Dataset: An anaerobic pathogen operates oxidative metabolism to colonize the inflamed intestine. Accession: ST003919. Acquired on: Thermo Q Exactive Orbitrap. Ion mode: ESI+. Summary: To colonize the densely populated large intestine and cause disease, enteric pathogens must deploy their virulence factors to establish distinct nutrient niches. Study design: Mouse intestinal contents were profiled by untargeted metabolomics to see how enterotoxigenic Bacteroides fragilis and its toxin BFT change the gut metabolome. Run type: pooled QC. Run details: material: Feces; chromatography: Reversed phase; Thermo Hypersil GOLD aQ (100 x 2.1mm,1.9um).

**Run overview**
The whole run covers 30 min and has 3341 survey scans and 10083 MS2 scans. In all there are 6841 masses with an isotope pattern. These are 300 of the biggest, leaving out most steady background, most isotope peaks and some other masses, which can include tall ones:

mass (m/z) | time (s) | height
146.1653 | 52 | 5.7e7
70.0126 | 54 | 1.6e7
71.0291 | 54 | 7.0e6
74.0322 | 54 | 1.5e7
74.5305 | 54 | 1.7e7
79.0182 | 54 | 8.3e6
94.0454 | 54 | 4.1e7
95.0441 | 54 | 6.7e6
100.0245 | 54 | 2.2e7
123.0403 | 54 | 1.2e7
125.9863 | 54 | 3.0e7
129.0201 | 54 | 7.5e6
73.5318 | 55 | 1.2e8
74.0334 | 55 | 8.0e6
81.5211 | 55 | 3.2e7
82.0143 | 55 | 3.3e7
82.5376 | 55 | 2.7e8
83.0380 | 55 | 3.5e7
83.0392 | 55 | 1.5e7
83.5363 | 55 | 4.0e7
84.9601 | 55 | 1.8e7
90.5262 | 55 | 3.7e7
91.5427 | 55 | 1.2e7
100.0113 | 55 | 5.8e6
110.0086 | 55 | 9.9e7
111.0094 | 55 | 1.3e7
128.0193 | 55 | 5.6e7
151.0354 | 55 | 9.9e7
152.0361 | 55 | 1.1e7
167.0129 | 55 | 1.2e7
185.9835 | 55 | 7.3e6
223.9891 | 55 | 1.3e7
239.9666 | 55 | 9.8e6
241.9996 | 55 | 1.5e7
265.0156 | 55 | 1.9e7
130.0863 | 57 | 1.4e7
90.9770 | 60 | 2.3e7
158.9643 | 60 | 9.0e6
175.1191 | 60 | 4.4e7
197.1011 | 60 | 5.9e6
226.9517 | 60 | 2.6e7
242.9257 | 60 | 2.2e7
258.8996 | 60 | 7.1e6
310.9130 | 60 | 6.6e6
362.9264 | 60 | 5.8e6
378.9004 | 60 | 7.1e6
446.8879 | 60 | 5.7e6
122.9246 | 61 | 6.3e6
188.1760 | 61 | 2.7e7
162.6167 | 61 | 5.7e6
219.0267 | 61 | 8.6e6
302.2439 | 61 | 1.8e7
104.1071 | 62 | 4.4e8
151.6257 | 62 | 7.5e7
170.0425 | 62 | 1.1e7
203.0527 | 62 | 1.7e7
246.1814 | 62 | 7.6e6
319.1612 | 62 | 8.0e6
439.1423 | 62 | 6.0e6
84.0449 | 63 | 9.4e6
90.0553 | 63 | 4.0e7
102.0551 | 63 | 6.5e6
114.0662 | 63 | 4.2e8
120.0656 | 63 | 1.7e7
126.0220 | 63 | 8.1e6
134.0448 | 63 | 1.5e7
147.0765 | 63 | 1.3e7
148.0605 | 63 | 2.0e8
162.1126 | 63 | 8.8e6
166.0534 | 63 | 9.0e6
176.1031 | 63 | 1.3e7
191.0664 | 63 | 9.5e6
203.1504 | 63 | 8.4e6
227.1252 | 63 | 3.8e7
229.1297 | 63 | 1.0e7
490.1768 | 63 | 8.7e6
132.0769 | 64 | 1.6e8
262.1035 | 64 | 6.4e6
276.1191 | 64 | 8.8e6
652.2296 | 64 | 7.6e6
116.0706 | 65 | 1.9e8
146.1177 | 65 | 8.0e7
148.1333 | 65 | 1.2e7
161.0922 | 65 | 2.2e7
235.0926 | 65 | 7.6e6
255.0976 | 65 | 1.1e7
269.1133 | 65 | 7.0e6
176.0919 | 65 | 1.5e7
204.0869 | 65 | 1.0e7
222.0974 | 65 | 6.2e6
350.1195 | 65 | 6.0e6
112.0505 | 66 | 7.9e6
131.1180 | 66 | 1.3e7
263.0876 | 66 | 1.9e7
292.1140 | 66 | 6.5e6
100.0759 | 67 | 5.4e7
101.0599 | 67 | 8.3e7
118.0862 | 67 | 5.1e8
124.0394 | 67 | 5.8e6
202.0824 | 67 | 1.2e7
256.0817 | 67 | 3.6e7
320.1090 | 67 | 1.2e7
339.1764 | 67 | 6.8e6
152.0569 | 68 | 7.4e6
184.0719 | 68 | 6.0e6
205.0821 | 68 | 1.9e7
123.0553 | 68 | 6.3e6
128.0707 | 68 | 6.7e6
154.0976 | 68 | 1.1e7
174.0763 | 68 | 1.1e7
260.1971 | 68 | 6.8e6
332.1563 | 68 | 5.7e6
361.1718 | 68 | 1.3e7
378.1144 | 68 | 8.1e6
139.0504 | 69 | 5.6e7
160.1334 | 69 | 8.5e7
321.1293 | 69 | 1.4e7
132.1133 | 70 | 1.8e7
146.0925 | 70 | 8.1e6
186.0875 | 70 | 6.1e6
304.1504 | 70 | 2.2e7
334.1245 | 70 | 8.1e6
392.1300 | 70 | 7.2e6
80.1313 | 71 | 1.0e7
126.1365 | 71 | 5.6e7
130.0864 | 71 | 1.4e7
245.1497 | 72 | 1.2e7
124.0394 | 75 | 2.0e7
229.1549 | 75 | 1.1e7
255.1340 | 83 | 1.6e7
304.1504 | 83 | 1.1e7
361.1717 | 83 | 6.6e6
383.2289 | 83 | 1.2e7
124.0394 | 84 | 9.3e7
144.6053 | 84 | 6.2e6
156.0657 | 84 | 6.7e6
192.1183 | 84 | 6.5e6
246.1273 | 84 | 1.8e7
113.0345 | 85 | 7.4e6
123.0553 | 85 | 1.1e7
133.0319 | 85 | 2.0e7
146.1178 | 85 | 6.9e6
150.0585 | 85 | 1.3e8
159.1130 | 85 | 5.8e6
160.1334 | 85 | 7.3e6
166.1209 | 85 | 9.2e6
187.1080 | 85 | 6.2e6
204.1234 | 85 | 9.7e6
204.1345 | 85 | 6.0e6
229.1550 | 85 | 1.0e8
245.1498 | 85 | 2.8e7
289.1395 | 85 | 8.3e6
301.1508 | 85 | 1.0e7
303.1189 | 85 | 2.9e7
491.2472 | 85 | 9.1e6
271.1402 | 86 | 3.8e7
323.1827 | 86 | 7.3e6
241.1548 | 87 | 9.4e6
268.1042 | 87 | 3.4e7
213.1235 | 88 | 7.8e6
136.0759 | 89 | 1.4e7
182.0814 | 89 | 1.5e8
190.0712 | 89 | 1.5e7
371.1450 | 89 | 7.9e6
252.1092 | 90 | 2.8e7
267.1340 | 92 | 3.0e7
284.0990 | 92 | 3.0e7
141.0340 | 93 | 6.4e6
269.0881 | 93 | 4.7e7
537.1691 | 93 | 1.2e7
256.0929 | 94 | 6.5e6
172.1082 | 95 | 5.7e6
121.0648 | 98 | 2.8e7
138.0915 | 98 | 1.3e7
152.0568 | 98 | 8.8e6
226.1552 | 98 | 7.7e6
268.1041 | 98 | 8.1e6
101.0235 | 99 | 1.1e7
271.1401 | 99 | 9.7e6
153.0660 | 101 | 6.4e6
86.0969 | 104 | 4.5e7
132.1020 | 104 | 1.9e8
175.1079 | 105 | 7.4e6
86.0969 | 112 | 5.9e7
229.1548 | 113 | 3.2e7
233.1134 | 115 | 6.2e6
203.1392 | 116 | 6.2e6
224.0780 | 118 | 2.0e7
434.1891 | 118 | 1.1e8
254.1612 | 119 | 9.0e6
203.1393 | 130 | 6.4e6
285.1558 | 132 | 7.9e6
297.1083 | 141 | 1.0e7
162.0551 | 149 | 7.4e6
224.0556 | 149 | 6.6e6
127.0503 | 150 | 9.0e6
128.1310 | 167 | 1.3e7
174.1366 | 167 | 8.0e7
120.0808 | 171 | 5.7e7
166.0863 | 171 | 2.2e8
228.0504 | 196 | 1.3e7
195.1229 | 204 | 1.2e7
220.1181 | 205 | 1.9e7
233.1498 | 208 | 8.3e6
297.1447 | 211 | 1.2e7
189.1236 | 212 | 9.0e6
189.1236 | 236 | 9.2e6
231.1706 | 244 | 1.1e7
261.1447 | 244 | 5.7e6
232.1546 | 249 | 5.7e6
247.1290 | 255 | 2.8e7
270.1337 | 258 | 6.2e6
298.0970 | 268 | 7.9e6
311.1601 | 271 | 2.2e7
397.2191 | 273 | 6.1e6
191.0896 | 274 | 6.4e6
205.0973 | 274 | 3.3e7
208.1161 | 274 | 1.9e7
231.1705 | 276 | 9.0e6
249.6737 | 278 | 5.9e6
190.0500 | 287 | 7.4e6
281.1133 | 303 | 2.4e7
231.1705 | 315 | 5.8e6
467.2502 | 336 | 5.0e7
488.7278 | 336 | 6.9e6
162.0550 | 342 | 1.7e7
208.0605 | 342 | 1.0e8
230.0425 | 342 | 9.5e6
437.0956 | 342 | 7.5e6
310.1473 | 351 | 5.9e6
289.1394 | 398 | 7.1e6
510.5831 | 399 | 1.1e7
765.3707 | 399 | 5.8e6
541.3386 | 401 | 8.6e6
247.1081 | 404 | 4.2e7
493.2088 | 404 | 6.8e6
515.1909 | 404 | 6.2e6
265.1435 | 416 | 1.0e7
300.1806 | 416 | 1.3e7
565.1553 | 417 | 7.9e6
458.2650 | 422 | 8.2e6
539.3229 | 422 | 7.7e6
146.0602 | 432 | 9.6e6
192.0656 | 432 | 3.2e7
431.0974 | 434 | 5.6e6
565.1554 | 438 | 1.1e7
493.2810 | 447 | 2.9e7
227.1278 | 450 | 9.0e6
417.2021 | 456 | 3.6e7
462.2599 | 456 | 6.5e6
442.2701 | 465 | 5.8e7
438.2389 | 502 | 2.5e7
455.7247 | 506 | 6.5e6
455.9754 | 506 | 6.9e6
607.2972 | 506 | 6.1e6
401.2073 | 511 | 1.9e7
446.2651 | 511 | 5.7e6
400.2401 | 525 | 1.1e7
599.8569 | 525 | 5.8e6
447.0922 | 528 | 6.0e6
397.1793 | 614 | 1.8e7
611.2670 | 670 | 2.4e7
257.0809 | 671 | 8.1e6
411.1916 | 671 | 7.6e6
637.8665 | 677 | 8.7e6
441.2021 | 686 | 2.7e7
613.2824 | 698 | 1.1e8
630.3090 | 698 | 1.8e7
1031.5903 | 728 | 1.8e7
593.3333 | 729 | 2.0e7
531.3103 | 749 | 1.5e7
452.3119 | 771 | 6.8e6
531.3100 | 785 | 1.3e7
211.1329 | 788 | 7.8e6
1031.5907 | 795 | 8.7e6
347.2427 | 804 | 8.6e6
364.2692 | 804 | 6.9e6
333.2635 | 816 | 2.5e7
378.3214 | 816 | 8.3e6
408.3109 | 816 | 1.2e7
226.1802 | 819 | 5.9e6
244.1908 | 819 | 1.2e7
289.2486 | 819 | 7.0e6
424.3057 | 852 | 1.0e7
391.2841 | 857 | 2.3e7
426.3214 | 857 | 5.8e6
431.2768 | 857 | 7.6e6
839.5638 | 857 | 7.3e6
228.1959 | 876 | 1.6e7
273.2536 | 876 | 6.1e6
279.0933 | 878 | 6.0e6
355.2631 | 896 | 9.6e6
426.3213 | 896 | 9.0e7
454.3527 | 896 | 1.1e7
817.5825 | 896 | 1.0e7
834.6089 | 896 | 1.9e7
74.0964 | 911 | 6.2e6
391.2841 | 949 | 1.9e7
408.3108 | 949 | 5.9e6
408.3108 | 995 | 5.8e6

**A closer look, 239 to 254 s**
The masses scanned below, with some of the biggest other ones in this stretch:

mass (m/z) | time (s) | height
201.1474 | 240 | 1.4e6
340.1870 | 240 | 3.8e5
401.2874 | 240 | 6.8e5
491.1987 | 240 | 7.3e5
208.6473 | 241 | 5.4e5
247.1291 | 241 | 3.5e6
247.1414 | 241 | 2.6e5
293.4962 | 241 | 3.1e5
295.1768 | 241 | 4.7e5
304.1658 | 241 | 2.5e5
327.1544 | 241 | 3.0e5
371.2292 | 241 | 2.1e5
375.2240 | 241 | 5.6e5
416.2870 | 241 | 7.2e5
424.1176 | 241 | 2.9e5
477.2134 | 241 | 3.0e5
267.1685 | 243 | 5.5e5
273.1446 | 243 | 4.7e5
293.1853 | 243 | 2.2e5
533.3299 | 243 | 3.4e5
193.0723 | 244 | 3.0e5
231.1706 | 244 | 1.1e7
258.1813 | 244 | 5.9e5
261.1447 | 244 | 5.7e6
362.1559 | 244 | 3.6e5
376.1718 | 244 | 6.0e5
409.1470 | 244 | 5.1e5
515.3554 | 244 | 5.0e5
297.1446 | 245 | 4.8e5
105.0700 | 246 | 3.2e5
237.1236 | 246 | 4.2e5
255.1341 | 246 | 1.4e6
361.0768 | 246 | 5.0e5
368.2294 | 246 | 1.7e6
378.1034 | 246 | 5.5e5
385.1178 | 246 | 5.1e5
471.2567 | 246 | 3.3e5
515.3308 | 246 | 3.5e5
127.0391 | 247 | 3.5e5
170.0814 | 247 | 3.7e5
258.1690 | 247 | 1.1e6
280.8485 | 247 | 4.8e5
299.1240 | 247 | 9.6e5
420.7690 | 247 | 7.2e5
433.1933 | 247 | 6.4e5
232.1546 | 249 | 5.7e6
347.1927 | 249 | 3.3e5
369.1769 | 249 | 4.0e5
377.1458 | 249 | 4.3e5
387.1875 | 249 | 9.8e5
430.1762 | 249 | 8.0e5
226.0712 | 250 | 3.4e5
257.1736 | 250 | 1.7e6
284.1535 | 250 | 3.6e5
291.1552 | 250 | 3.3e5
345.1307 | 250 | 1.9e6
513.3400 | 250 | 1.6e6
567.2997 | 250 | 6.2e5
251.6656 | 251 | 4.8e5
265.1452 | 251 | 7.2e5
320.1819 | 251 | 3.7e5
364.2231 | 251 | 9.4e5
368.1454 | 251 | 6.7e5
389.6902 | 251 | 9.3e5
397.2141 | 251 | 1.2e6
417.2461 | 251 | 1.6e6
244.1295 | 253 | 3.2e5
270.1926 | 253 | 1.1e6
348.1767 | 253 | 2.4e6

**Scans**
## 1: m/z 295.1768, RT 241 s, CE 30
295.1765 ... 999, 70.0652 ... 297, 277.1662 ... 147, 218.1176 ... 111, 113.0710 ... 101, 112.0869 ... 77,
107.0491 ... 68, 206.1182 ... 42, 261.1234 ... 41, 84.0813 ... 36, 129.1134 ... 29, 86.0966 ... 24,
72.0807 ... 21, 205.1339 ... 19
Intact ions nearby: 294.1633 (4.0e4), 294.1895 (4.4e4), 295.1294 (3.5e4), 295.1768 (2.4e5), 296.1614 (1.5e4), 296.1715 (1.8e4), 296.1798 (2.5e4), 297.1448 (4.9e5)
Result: Tentative composition C14H23N4O3+. The call may need more than this one scan.
Assigned peaks:
- m/z 70.0652 C4H8N+
- m/z 72.0807 C4H10N+
- m/z 84.0813 C5H10N+
- m/z 86.0966 C5H12N+
- m/z 107.0491 C7H7O+
- m/z 112.0869 C5H10N3+
- m/z 113.0710 C5H9N2O+
- m/z 129.1134 C5H13N4+
- m/z 205.1339 C12H17N2O+ loss of C2H6N2O2
- m/z 206.1182 C12H16NO2+ loss of C2H7N3O
- m/z 218.1176 C13H16NO2+ loss of CH7N3O
- m/z 277.1662 C14H21N4O2+ loss of H2O
- m/z 295.1765 C14H23N4O3+ precursor

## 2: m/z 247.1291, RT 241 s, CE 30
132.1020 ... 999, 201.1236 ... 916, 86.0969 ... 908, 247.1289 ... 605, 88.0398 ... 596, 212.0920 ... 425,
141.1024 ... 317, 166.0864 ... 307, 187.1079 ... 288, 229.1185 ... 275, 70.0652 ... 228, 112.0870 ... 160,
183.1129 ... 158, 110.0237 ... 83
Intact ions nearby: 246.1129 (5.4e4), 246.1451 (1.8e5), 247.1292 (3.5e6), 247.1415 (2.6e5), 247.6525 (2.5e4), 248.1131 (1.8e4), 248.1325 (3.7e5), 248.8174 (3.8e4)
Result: Putatively aspartylleucine (C10H18N2O5, [M+H]+): CC(C)CC(NC(=O)C(N)CC(=O)O)C(=O)O Regioisomers cannot be ruled out by MS2. Belongs to Carboxylic acids and derivatives.
Assigned peaks:
- m/z 70.0652 C4H8N+
- m/z 86.0969 C5H12N+
- m/z 88.0398 C3H6NO2+
- m/z 110.0237 C5H4NO2+
- m/z 132.1020 C6H14NO2+
- m/z 141.1024 C7H13N2O+
- m/z 166.0864 C9H12NO2+
- m/z 183.1129 C9H15N2O2+ loss of CH2O2 + H2O
- m/z 187.1079 C8H15N2O3+ loss of C2H4O2
- m/z 201.1236 C9H17N2O3+ loss of CH2O2
- m/z 212.0920 C10H14NO4+ loss of H2O + NH3
- m/z 229.1185 C10H17N2O4+ loss of H2O
- m/z 247.1289 C10H19N2O5+ precursor

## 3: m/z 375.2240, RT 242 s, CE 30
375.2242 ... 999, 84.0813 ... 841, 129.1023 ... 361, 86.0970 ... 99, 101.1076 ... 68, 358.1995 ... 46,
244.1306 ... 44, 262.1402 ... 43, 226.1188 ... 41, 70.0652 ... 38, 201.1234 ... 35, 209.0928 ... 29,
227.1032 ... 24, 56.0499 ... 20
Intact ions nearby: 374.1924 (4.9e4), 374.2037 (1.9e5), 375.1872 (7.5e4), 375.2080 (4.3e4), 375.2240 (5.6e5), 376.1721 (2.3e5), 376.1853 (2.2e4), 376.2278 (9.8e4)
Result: Likely formula C16H30N4O6 ([M+H]+, ion C16H31N4O6+).
Candidates for C16H30N4O6 [M+H]+, with the chance of each:
- isoleucylaspartyllysine, CCC(C)C(N)C(=O)NC(CC(=O)O)C(=O)NC(CCCCN)C(=O)O, p=0.24
- leucylaspartyllysine, CC(C)CC(N)C(=O)NC(CC(=O)O)C(=O)NC(CCCCN)C(=O)O, p=0.07
- something else, p=0.69
Assigned peaks:
- m/z 70.0652 C4H8N+
- m/z 84.0813 C5H10N+
- m/z 86.0970 C5H12N+
- m/z 101.1076 C5H13N2+
- m/z 129.1023 C6H13N2O+
- m/z 201.1234 C9H17N2O3+
- m/z 226.1188 C10H16N3O3+
- m/z 262.1402 C10H20N3O5+
- m/z 375.2242 C16H31N4O6+ precursor

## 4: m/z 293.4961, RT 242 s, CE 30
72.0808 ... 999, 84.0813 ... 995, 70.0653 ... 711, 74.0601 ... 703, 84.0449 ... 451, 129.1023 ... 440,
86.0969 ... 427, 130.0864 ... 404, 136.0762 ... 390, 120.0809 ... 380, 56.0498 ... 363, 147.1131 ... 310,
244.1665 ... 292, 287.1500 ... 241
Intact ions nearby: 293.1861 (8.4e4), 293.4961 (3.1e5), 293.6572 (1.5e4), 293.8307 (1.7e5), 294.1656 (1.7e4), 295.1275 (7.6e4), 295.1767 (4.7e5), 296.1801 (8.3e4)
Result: Small ions: 86.0969 C5H12N+, 84.0813 C5H10N+, 84.0449 C4H6NO+, 74.0601 C3H8NO+, 72.0808 C4H10N+, 70.0653 C4H8N+, 56.0498 C3H6N+. Often a marker: 86.0969 (leucine or isoleucine immonium), 84.0813 (lysine or pipecolate immonium), 84.0449 (glutamate or glutamine fragment); isomers are possible.

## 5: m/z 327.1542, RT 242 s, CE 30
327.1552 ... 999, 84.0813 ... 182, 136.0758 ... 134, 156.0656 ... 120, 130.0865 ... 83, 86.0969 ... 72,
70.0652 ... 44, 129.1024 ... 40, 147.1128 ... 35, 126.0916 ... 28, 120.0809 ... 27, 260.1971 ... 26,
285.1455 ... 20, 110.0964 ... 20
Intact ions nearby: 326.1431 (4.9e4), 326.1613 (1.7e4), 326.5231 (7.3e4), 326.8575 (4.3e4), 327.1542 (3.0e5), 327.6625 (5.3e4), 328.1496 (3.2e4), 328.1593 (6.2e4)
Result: Tentative composition C15H23N2O6+.
Assigned peaks:
- m/z 70.0652 C4H8N+
- m/z 84.0813 C5H10N+
- m/z 86.0969 C5H12N+
- m/z 110.0964 C7H12N+
- m/z 120.0809 C8H10N+
- m/z 126.0916 C7H12NO+
- m/z 129.1024 C6H13N2O+
- m/z 130.0865 C6H12NO2+
- m/z 136.0758 C8H10NO+
- m/z 147.1128 C6H15N2O2+
- m/z 156.0656 C7H10NO3+
- m/z 285.1455 C13H21N2O5+ loss of C2H2O
- m/z 327.1552 C15H23N2O6+ precursor

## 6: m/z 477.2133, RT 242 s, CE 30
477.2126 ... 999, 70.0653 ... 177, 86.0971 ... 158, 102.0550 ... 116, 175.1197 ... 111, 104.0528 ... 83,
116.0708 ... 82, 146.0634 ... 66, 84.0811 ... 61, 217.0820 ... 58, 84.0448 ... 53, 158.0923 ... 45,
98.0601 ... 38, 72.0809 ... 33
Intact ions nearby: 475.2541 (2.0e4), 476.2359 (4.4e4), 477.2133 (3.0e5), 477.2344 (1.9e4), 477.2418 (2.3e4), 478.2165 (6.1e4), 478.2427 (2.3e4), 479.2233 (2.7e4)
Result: Likely formula C18H32N6O7S ([M+H]+, ion C18H33N6O7S+). Class: Polypeptides.
Candidates for C18H32N6O7S [M+H]+, with the chance of each:
- CSCCC(NC(C)=O)C(=O)NC(CCC(=O)O)C(=O)NC(CCCNC(=N)N)C(=O)O (in silico), p=0.19
- something else, p=0.81
Assigned peaks:
- m/z 70.0653 C4H8N+
- m/z 72.0809 C4H10N+
- m/z 84.0448 C4H6NO+
- m/z 84.0811 C5H10N+
- m/z 86.0971 C5H12N+
- m/z 98.0601 C5H8NO+
- m/z 102.0550 C4H8NO2+
- m/z 104.0528 C4H10NS+
- m/z 116.0708 C5H10NO2+
- m/z 146.0634 C6H12NOS+
- m/z 158.0923 C6H12N3O2+
- m/z 175.1197 C6H15N4O2+
- m/z 217.0820 C8H13N2O5+
- m/z 477.2126 C18H33N6O7S+ precursor

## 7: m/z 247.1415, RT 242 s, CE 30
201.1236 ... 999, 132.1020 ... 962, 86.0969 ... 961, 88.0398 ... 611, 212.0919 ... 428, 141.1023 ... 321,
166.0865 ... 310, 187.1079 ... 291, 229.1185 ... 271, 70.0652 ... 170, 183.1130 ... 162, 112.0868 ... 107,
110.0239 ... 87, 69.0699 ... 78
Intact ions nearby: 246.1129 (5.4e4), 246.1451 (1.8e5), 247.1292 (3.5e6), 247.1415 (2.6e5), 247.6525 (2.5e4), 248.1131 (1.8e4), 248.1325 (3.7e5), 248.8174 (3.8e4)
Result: Small ions: 166.0865 C9H12NO2+, 141.1023 C7H13N2O+, 132.1020 C6H14NO2+, 112.0868 C5H10N3+, 110.0239 C5H4NO2+, 88.0398 C3H6NO2+, 86.0969 C5H12N+, 70.0652 C4H8N+, 69.0699 C5H9+. Often a marker: 86.0969 (leucine or isoleucine immonium), 70.0652 (proline immonium); isomers are possible. The spectrum may be mixed.

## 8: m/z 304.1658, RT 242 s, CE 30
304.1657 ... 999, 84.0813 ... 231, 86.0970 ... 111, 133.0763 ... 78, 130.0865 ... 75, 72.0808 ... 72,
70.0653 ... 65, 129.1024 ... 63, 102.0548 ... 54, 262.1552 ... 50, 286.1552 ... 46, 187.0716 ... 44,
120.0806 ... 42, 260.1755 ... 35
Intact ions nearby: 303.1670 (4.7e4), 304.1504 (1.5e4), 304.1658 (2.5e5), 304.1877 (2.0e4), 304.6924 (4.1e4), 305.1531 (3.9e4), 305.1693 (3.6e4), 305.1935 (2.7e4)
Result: Tentative composition C16H22N3O3+.
Assigned peaks:
- m/z 70.0653 C4H8N+
- m/z 72.0808 C4H10N+
- m/z 84.0813 C5H10N+
- m/z 86.0970 C5H12N+
- m/z 102.0548 C4H8NO2+
- m/z 120.0806 C8H10N+
- m/z 129.1024 C6H13N2O+
- m/z 130.0865 C6H12NO2+
- m/z 133.0763 C8H9N2+
- m/z 260.1755 C15H22N3O+ loss of CO2
- m/z 262.1552 C14H20N3O2+ loss of C2H2O
- m/z 286.1552 C16H20N3O2+ loss of H2O
- m/z 304.1657 C16H22N3O3+ precursor

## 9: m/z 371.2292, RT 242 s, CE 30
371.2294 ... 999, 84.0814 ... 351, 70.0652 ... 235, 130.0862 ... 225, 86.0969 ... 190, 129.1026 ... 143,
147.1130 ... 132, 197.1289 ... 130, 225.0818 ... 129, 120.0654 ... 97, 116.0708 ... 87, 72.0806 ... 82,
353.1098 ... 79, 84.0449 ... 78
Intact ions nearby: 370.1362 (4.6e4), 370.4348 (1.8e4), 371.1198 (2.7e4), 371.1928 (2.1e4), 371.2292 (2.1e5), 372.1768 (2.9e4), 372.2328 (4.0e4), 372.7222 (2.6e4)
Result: Tentative composition C17H31N4O5+.
Assigned peaks:
- m/z 70.0652 C4H8N+
- m/z 72.0806 C4H10N+
- m/z 84.0449 C4H6NO+
- m/z 84.0814 C5H10N+
- m/z 86.0969 C5H12N+
- m/z 116.0708 C5H10NO2+
- m/z 120.0654 C4H10NO3+
- m/z 129.1026 C6H13N2O+
- m/z 130.0862 C6H12NO2+
- m/z 147.1130 C6H15N2O2+
- m/z 197.1289 C10H17N2O2+
- m/z 371.2294 C17H31N4O5+ precursor

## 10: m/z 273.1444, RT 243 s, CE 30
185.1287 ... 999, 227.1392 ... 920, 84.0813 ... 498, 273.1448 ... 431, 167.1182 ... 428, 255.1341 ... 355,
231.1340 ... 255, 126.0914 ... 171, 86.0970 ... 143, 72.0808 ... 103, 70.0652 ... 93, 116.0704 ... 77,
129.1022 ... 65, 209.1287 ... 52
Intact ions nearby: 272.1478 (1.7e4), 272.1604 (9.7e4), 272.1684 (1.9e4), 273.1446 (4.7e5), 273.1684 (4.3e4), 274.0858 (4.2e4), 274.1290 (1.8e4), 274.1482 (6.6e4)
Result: Likely formula C12H20N2O5 ([M+H]+, ion C12H21N2O5+). Class: Carboxylic acids and derivatives.
Candidates for C12H20N2O5 [M+H]+, with the chance of each:
- 2-acetamido-6-(4-hydroxy-2-oxopyrrolidin-1-yl)hexanoic acid, CC(=O)NC(CCCCN1CC(O)CC1=O)C(=O)O, p=0.50
- something else, p=0.50
Assigned peaks:
- m/z 70.0652 C4H8N+
- m/z 72.0808 C4H10N+
- m/z 84.0813 C5H10N+
- m/z 86.0970 C5H12N+
- m/z 116.0704 C5H10NO2+
- m/z 126.0914 C7H12NO+
- m/z 129.1022 C6H13N2O+
- m/z 167.1182 C9H15N2O+
- m/z 185.1287 C9H17N2O2+ loss of C3H4O3
- m/z 209.1287 C11H17N2O2+ loss of CH2O2 + H2O
- m/z 227.1392 C11H19N2O3+ loss of CH2O2
- m/z 231.1340 C10H19N2O4+ loss of C2H2O
- m/z 255.1341 C12H19N2O4+ loss of H2O
- m/z 273.1448 C12H21N2O5+ precursor

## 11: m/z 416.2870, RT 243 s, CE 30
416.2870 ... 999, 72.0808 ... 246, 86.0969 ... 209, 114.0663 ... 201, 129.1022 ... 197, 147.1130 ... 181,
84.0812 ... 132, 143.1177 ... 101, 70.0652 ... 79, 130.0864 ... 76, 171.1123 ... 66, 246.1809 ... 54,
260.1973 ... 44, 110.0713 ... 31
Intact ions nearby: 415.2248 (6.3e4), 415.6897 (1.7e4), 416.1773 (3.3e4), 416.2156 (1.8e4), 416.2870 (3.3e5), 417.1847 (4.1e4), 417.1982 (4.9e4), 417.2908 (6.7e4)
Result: Likely formula C19H37N5O5 ([M+H]+, ion C19H38N5O5+).
Assigned peaks:
- m/z 70.0652 C4H8N+
- m/z 72.0808 C4H10N+
- m/z 84.0812 C5H10N+
- m/z 86.0969 C5H12N+
- m/z 110.0713 C5H8N3+
- m/z 114.0663 C4H8N3O+
- m/z 129.1022 C6H13N2O+
- m/z 130.0864 C6H12NO2+
- m/z 143.1177 C7H15N2O+
- m/z 147.1130 C6H15N2O2+
- m/z 171.1123 C8H15N2O2+
- m/z 246.1809 C11H24N3O3+
- m/z 260.1973 C12H26N3O3+
- m/z 416.2870 C19H38N5O5+ precursor

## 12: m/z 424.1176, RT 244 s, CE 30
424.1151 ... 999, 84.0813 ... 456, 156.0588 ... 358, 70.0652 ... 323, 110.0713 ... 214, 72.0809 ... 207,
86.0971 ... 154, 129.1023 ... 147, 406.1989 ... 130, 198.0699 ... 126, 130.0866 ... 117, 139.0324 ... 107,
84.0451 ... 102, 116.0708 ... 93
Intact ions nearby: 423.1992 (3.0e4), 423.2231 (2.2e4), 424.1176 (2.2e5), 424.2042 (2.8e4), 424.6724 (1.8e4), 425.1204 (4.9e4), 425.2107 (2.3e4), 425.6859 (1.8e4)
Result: Formula candidates: C18H22N3O7S+, score 0.82. If right, neutral C18H21N3O7S, [M+H]+. Under C18H22N3O7S+: fragment formulas: 198.0699 C8H12N3OS+, 156.0588 C6H10N3S+, 139.0324 C6H7N2S+, 130.0866 C6H12NO2+, 129.1023 C6H13N2O+, 116.0708 C5H10NO2+, 110.0713 C5H8N3+, 86.0971 C5H12N+, 84.0813 C5H10N+, 84.0451 C4H6NO+, 72.0809 C4H10N+, 70.0652 C4H8N+.

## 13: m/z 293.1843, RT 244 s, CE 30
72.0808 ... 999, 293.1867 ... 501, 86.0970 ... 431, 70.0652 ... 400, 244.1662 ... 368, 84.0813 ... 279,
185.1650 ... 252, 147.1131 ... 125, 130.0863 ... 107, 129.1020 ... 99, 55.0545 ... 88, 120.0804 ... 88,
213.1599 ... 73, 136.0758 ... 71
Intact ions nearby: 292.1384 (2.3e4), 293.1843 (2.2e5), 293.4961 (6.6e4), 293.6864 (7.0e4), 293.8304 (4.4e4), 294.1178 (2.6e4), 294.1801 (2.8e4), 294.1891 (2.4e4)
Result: Small ions: 147.1131 C6H15N2O2+, 136.0758 C8H10NO+, 130.0863 C6H12NO2+, 129.1020 C6H13N2O+, 120.0804 C8H10N+, 86.0970 C5H12N+, 84.0813 C5H10N+, 72.0808 C4H10N+, 70.0652 C4H8N+, 55.0545 C4H7+. Often a marker: 86.0970 (leucine or isoleucine immonium), 84.0813 (lysine or pipecolate immonium), 70.0652 (proline immonium); isomers are possible.

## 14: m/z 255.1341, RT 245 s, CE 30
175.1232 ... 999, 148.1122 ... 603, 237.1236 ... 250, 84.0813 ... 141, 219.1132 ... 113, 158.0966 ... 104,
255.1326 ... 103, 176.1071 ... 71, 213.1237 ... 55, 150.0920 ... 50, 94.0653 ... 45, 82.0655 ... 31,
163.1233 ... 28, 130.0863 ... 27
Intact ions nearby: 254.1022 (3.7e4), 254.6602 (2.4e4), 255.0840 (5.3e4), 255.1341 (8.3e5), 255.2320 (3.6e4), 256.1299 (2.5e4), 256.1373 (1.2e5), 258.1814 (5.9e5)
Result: The ion is C12H19N2O4+. Class: Carboxylic acids and derivatives. May be an in-source fragment.
Assigned peaks:
- m/z 84.0813 C5H10N+
- m/z 94.0653 C6H8N+
- m/z 148.1122 C10H14N+
- m/z 150.0920 C9H12NO+
- m/z 158.0966 C11H12N+
- m/z 175.1232 C11H15N2+ loss of CH4O4
- m/z 176.1071 C11H14NO+ loss of CH5NO3
- m/z 213.1237 C10H17N2O3+ loss of C2H2O
- m/z 219.1132 C12H15N2O2+ loss of 2 H2O
- m/z 237.1236 C12H17N2O3+ loss of H2O
- m/z 255.1326 C12H19N2O4+ precursor

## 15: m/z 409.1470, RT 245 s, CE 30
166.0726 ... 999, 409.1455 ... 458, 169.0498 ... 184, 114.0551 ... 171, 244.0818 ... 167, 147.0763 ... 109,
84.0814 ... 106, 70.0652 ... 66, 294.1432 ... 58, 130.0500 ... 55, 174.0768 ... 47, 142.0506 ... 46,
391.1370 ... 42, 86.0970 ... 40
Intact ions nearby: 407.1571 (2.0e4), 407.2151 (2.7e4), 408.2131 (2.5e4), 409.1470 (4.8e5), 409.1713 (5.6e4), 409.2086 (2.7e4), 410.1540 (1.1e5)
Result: Formula candidates: C16H21N6O7+, score 0.63. If right, neutral C16H20N6O7, [M+H]+. Under C16H21N6O7+: assigned product ions: 391.1370 C16H19N6O6+, 244.0818 C10H14NO6+, 169.0498 C8H9O4+, 166.0726 C6H8N5O+, 147.0763 C5H11N2O3+, 142.0506 C6H8NO3+, 130.0500 C5H8NO3+, 114.0551 C5H8NO2+, 86.0970 C5H12N+, 84.0814 C5H10N+, 70.0652 C4H8N+.

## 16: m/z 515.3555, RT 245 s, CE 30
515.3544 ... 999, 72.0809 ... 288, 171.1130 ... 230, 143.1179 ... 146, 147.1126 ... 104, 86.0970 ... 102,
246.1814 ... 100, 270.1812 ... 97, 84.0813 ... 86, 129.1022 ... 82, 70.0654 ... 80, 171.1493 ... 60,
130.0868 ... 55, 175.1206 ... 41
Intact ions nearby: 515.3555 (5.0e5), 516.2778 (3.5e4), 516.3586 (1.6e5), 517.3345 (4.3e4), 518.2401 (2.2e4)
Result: Likely formula C24H46N6O6 ([M+H]+, ion C24H47N6O6+).
Candidates for C24H46N6O6 [M+H]+, with the chance of each:
- CC(N)C(=O)NC(C(=O)NC(C(=O)NC(C(=O)NC(CCCCN)C(=O)O)C(C)C)C(C)C)C(C)C (in silico), p=0.18
- something else, p=0.82
Assigned peaks:
- m/z 70.0654 C4H8N+
- m/z 72.0809 C4H10N+
- m/z 84.0813 C5H10N+
- m/z 86.0970 C5H12N+
- m/z 129.1022 C6H13N2O+
- m/z 130.0868 C6H12NO2+
- m/z 143.1179 C7H15N2O+
- m/z 147.1126 C6H15N2O2+
- m/z 171.1130 C8H15N2O2+
- m/z 171.1493 C9H19N2O+
- m/z 246.1814 C11H24N3O3+
- m/z 270.1812 C13H24N3O3+
- m/z 515.3544 C24H47N6O6+ precursor

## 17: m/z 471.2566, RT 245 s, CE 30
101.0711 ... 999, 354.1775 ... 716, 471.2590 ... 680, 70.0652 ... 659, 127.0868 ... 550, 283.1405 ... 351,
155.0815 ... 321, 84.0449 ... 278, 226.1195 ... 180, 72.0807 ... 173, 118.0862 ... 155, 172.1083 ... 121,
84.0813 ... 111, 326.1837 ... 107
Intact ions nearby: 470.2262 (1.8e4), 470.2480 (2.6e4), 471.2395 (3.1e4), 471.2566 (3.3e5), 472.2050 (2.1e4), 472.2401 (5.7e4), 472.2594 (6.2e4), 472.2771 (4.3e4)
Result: Likely formula C20H34N6O7 ([M+H]+, ion C20H35N6O7+). Class: Polypeptides.
Candidates for C20H34N6O7 [M+H]+, with the chance of each:
- CC(NC(=O)C(CCC(N)=O)NC(=O)C1CCCN1C(=O)CN)C(=O)NC(C(=O)O)C(C)C (in silico), p=0.12
- something else, p=0.88
Assigned peaks:
- m/z 70.0652 C4H8N+
- m/z 72.0807 C4H10N+
- m/z 84.0449 C4H6NO+
- m/z 84.0813 C5H10N+
- m/z 101.0711 C4H9N2O+
- m/z 118.0862 C5H12NO2+
- m/z 127.0868 C6H11N2O+
- m/z 155.0815 C7H11N2O2+
- m/z 172.1083 C7H14N3O2+
- m/z 226.1195 C10H16N3O3+
- m/z 283.1405 C12H19N4O4+
- m/z 354.1775 C15H24N5O5+
- m/z 471.2590 C20H35N6O7+ precursor

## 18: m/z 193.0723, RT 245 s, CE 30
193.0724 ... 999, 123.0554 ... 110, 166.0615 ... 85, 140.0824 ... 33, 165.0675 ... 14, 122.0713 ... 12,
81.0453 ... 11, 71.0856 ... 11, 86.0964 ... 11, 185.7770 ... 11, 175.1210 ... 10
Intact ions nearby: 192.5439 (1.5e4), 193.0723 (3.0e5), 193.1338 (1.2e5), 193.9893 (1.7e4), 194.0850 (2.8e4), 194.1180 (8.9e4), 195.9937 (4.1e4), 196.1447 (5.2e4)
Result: Tentative composition C7H14NO3S+. The selected precursor is its M+1 isotope peak.

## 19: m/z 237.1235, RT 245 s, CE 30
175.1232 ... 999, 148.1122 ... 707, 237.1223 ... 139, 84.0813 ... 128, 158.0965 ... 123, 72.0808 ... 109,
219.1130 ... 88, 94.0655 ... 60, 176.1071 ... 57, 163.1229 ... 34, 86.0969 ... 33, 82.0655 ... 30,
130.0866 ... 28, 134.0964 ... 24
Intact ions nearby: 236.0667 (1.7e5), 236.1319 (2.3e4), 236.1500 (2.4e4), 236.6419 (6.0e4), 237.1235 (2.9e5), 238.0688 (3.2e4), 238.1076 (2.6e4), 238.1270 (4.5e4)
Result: The ion is C12H17N2O3+.
Assigned peaks:
- m/z 72.0808 C4H10N+
- m/z 84.0813 C5H10N+
- m/z 94.0655 C6H8N+
- m/z 148.1122 C10H14N+ loss of C2H3NO3
- m/z 158.0965 C11H12N+ loss of CH5NO3
- m/z 175.1232 C11H15N2+ loss of CH2O3
- m/z 176.1071 C11H14NO+ loss of CH3NO2
- m/z 219.1130 C12H15N2O2+ loss of H2O
- m/z 237.1223 C12H17N2O3+ precursor

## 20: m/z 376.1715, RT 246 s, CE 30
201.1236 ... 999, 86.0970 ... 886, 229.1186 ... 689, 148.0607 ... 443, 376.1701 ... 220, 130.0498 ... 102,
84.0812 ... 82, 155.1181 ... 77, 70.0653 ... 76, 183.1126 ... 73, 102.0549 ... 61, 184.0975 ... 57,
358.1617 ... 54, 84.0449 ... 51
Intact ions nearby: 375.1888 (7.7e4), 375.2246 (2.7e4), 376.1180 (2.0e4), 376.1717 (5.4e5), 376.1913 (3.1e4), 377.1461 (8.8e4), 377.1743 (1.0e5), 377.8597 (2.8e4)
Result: Likely formula C15H25N3O8 ([M+H]+, ion C15H26N3O8+).
Candidates for C15H25N3O8 [M+H]+, with the chance of each:
- Asp-Ile-Glu, CCC(C)C(NC(=O)C(N)CC(=O)O)C(=O)NC(CCC(=O)O)C(=O)O, p=0.11
- Asp-Leu-Glu, CC(C)CC(NC(=O)C(N)CC(=O)O)C(=O)NC(CCC(=O)O)C(=O)O, p=0.09
- CC(C)CC(NC(=O)CC(N)C(=O)O)C(=O)NC(CCC(=O)O)C(=O)O (in silico), p=0.04
- something else, p=0.76
Assigned peaks:
- m/z 70.0653 C4H8N+
- m/z 84.0449 C4H6NO+
- m/z 84.0812 C5H10N+
- m/z 86.0970 C5H12N+
- m/z 102.0549 C4H8NO2+
- m/z 130.0498 C5H8NO3+
- m/z 148.0607 C5H10NO4+
- m/z 155.1181 C8H15N2O+
- m/z 183.1126 C9H15N2O2+
- m/z 184.0975 C9H14NO3+
- m/z 201.1236 C9H17N2O3+
- m/z 229.1186 C10H17N2O4+
- m/z 358.1617 C15H24N3O7+ loss of H2O
- m/z 376.1701 C15H26N3O8+ precursor

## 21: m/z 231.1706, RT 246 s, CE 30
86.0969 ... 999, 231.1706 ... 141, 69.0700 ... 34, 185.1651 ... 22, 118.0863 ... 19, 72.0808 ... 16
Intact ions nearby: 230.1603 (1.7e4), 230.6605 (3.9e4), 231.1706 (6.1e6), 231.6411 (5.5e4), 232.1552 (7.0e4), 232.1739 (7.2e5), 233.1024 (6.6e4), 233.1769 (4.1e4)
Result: Tentatively H-Ile-Val-OH, CCC(C)C(N)C(=O)NC(C(=O)O)C(C)C or a related isomer (C11H22N2O3, [M+H]+). Class: Carboxylic acids and derivatives.
Candidates for C11H22N2O3 [M+H]+, with the chance of each:
- H-Ile-Val-OH, CCC(C)C(N)C(=O)NC(C(=O)O)C(C)C, p=0.26
- Leucylvaline, CC(C)CC(N)C(=O)NC(C(=O)O)C(C)C, p=0.06
- something else, p=0.68
Assigned peaks:
- m/z 86.0969 C5H12N+
- m/z 231.1706 C11H23N2O3+ precursor

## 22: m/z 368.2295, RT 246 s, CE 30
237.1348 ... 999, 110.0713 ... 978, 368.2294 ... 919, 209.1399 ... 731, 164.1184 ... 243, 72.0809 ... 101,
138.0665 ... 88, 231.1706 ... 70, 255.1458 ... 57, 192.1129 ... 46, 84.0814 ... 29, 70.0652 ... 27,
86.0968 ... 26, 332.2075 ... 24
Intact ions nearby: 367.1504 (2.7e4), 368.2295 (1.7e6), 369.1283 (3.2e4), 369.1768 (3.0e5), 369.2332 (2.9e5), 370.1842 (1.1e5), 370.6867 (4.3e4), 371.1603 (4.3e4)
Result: Likely formula C17H29N5O4 ([M+H]+, ion C17H30N5O4+).
Candidates for C17H29N5O4 [M+H]+, with the chance of each:
- CCC(C)C(NC(=O)C(NC(=O)C(N)Cc1cnc[nH]1)C(C)C)C(=O)O, p=0.17
- CC(C)CC(NC(=O)C(NC(=O)C(N)Cc1cnc[nH]1)C(C)C)C(=O)O, p=0.06
- something else, p=0.77
Assigned peaks:
- m/z 72.0809 C4H10N+
- m/z 110.0713 C5H8N3+
- m/z 138.0665 C6H8N3O+
- m/z 164.1184 C9H14N3+
- m/z 192.1129 C10H14N3O+
- m/z 209.1399 C10H17N4O+
- m/z 231.1706 C11H23N2O3+
- m/z 237.1348 C11H17N4O2+
- m/z 255.1458 C11H19N4O3+
- m/z 368.2294 C17H30N5O4+ precursor

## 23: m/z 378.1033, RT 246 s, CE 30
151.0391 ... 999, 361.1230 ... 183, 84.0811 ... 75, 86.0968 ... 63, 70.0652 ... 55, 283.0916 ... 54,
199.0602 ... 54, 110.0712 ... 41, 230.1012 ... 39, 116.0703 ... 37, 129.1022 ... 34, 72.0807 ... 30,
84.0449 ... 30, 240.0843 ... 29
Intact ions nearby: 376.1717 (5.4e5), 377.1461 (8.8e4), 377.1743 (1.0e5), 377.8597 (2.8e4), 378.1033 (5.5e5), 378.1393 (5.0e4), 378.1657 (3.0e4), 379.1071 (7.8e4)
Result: Small ions: 86.0968 C5H12N+, 84.0811 C5H10N+, 70.0652 C4H8N+.

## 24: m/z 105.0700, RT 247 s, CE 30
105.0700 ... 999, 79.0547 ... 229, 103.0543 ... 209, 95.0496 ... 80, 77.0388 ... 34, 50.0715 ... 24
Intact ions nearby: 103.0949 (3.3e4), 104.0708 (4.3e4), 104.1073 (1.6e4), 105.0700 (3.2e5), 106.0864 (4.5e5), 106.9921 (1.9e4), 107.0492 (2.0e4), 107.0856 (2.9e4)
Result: The ion is C8H9+. May be an in-source fragment.

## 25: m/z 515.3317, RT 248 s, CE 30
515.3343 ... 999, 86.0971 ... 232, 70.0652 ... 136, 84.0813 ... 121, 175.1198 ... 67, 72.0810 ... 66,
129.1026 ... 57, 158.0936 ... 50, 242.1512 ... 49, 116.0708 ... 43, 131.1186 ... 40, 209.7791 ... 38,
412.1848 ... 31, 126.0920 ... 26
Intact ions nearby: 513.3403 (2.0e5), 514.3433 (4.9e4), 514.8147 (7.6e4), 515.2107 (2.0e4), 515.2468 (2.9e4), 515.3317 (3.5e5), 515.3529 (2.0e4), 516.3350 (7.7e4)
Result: Small ions: 129.1026 C6H13N2O+, 126.0920 C7H12NO+, 116.0708 C5H10NO2+, 84.0813 C5H10N+, 72.0810 C4H10N+, 70.0652 C4H8N+. Often a marker: 84.0813 (lysine or pipecolate immonium), 70.0652 (proline immonium); isomers are possible.

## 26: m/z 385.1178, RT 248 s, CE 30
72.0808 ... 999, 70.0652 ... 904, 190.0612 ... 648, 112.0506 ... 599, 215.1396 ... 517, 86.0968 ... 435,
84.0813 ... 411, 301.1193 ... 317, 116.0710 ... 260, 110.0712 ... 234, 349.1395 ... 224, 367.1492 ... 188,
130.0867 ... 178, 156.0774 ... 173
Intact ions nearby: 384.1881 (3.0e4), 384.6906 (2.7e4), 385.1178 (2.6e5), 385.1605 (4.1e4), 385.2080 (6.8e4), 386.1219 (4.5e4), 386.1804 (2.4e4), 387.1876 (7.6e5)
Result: Small ions: 156.0774 C6H10N3O2+, 130.0867 C6H12NO2+, 116.0710 C5H10NO2+, 112.0506 C4H6N3O+, 110.0712 C5H8N3+, 86.0968 C5H12N+, 84.0813 C5H10N+, 72.0808 C4H10N+, 70.0652 C4H8N+. Often a marker: 110.0712 (histidine immonium), 86.0968 (leucine or isoleucine immonium), 84.0813 (lysine or pipecolate immonium); isomers are possible. Formula candidates: C15H21N4O6S+, score 0.42; C18H18ClN6O2+, score 0.20.

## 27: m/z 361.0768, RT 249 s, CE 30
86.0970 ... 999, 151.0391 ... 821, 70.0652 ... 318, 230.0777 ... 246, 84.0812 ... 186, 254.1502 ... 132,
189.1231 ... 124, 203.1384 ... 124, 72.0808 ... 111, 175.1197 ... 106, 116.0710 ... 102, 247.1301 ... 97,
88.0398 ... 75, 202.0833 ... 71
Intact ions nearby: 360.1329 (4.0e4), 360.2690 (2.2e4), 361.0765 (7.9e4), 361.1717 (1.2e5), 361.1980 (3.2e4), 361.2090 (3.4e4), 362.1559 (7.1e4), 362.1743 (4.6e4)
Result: Small ions: 116.0710 C5H10NO2+, 88.0398 C3H6NO2+, 86.0970 C5H12N+, 84.0812 C5H10N+, 72.0808 C4H10N+, 70.0652 C4H8N+. Often a marker: 84.0812 (lysine or pipecolate immonium), 70.0652 (proline immonium); isomers are possible. The spectrum may be mixed.

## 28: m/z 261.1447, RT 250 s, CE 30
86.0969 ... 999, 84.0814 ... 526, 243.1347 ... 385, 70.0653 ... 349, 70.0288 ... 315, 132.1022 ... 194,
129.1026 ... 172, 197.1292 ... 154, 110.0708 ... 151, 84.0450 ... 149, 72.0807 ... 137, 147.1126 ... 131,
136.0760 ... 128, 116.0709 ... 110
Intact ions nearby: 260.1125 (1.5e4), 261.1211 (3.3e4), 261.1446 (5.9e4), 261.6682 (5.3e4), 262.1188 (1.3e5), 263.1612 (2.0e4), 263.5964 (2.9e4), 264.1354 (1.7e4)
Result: Tentatively gamma-Glutamylleucine, CC(C)CC(NC(=O)CCC(N)C(=O)O)C(=O)O or a related isomer (C11H20N2O5, [M+H]+). Class: Carboxylic acids and derivatives. The spectrum may be mixed.
Candidates for C11H20N2O5 [M+H]+, with the chance of each:
- gamma-Glutamylleucine, CC(C)CC(NC(=O)CCC(N)C(=O)O)C(=O)O, p=0.09
- gamma-Glu-Ile, CCC(C)C(NC(=O)CCC(N)C(=O)O)C(=O)O, p=0.08
- something else, p=0.83
Assigned peaks:
- m/z 70.0288 C3H4NO+
- m/z 70.0653 C4H8N+
- m/z 72.0807 C4H10N+
- m/z 84.0450 C4H6NO+
- m/z 84.0814 C5H10N+
- m/z 86.0969 C5H12N+
- m/z 116.0709 C5H10NO2+
- m/z 129.1026 C6H13N2O+
- m/z 132.1022 C6H14NO2+
- m/z 136.0760 C8H10NO+
- m/z 147.1126 C6H15N2O2+
- m/z 197.1292 C10H17N2O2+ loss of CH2O2 + H2O
- m/z 243.1347 C11H19N2O4+ loss of H2O

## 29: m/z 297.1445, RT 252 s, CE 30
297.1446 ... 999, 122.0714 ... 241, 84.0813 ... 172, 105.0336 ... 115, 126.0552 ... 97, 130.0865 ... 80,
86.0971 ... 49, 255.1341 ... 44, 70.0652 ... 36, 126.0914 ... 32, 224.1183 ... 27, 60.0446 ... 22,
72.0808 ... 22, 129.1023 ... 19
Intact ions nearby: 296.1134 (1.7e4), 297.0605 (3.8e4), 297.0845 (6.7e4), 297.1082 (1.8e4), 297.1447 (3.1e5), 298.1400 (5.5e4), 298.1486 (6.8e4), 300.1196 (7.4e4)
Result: Likely formula C14H20N2O5 ([M+H]+, ion C14H21N2O5+). Class: Carboxylic acids and derivatives.
Assigned peaks:
- m/z 60.0446 C2H6NO+
- m/z 70.0652 C4H8N+
- m/z 72.0808 C4H10N+
- m/z 84.0813 C5H10N+
- m/z 86.0971 C5H12N+
- m/z 105.0336 C7H5O+
- m/z 126.0552 C6H8NO2+
- m/z 126.0914 C7H12NO+
- m/z 129.1023 C6H13N2O+
- m/z 130.0865 C6H12NO2+
- m/z 255.1341 C12H19N2O4+ loss of C2H2O
- m/z 297.1446 C14H21N2O5+ precursor

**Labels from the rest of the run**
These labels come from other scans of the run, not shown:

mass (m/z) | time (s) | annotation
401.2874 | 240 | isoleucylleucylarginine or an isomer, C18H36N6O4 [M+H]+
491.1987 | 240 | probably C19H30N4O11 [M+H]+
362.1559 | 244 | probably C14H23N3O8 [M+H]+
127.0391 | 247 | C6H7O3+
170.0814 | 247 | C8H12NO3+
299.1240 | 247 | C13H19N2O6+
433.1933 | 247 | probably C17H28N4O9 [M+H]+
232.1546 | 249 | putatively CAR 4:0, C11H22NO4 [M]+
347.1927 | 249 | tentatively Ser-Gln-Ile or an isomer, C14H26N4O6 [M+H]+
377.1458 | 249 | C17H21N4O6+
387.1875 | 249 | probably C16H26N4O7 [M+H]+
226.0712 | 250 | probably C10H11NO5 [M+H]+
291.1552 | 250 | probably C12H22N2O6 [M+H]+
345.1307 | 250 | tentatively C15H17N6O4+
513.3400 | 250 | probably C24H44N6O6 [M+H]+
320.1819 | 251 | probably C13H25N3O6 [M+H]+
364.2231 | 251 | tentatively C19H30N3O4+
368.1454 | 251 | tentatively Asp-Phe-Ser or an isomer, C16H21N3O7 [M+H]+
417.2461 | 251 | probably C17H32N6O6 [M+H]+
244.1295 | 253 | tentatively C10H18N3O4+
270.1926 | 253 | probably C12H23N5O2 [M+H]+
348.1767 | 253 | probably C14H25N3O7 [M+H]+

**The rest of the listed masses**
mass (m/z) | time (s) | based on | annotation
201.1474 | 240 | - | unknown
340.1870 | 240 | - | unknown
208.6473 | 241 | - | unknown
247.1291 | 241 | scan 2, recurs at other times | putatively aspartylleucine or an isomer, C10H18N2O5 [M+H]+ (perhaps background, or a peak's tail)
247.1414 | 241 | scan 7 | unknown
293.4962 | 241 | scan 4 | unknown
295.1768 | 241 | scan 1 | tentatively C14H23N4O3+
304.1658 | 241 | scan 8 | tentatively C16H22N3O3+
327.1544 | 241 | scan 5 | tentatively C15H23N2O6+
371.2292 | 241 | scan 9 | tentatively C17H31N4O5+
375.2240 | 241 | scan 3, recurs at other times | probably C16H30N4O6 [M+H]+ (perhaps background, or a peak's tail)
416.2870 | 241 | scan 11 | probably C19H37N5O5 [M+H]+
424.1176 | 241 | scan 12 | unknown
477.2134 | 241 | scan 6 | probably C18H32N6O7S [M+H]+
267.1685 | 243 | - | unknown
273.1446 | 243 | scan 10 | probably C12H20N2O5 [M+H]+
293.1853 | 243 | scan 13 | unknown
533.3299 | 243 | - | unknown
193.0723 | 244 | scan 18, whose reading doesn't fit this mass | unknown
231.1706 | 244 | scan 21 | tentatively H-Ile-Val-OH or an isomer, C11H22N2O3 [M+H]+
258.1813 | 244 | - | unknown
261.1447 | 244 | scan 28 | tentatively gamma-Glutamylleucine or an isomer, C11H20N2O5 [M+H]+ (the spectrum may be mixed)
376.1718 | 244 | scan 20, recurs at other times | probably C15H25N3O8 [M+H]+ (perhaps background, or a peak's tail)
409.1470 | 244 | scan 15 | unknown
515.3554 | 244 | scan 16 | probably C24H46N6O6 [M+H]+
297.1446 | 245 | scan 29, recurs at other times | probably C14H20N2O5 [M+H]+ (perhaps background, or a peak's tail)
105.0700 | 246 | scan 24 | probably C8H9+
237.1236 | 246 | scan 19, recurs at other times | C12H17N2O3+ (perhaps background, or a peak's tail)
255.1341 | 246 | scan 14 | C12H19N2O4+
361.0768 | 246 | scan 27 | unknown
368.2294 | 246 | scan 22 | probably C17H29N5O4 [M+H]+
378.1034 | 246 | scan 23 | unknown
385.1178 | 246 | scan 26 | unknown
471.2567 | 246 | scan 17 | probably C20H34N6O7 [M+H]+
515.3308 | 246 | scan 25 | unknown
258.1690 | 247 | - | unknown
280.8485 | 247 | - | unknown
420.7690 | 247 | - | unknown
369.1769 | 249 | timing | probably [M+H-H2O]+ of the molecule that gives 387.1875 (C16H26N4O7)
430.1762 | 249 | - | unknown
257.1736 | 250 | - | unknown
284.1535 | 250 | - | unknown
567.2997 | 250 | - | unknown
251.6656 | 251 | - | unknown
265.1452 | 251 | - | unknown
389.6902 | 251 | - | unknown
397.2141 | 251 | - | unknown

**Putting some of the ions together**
- At 249 s, 2 masses probably come from one molecule, C16H26N4O7: 387.1875 [M+H]+ and 369.1769 [M+H-H2O]+.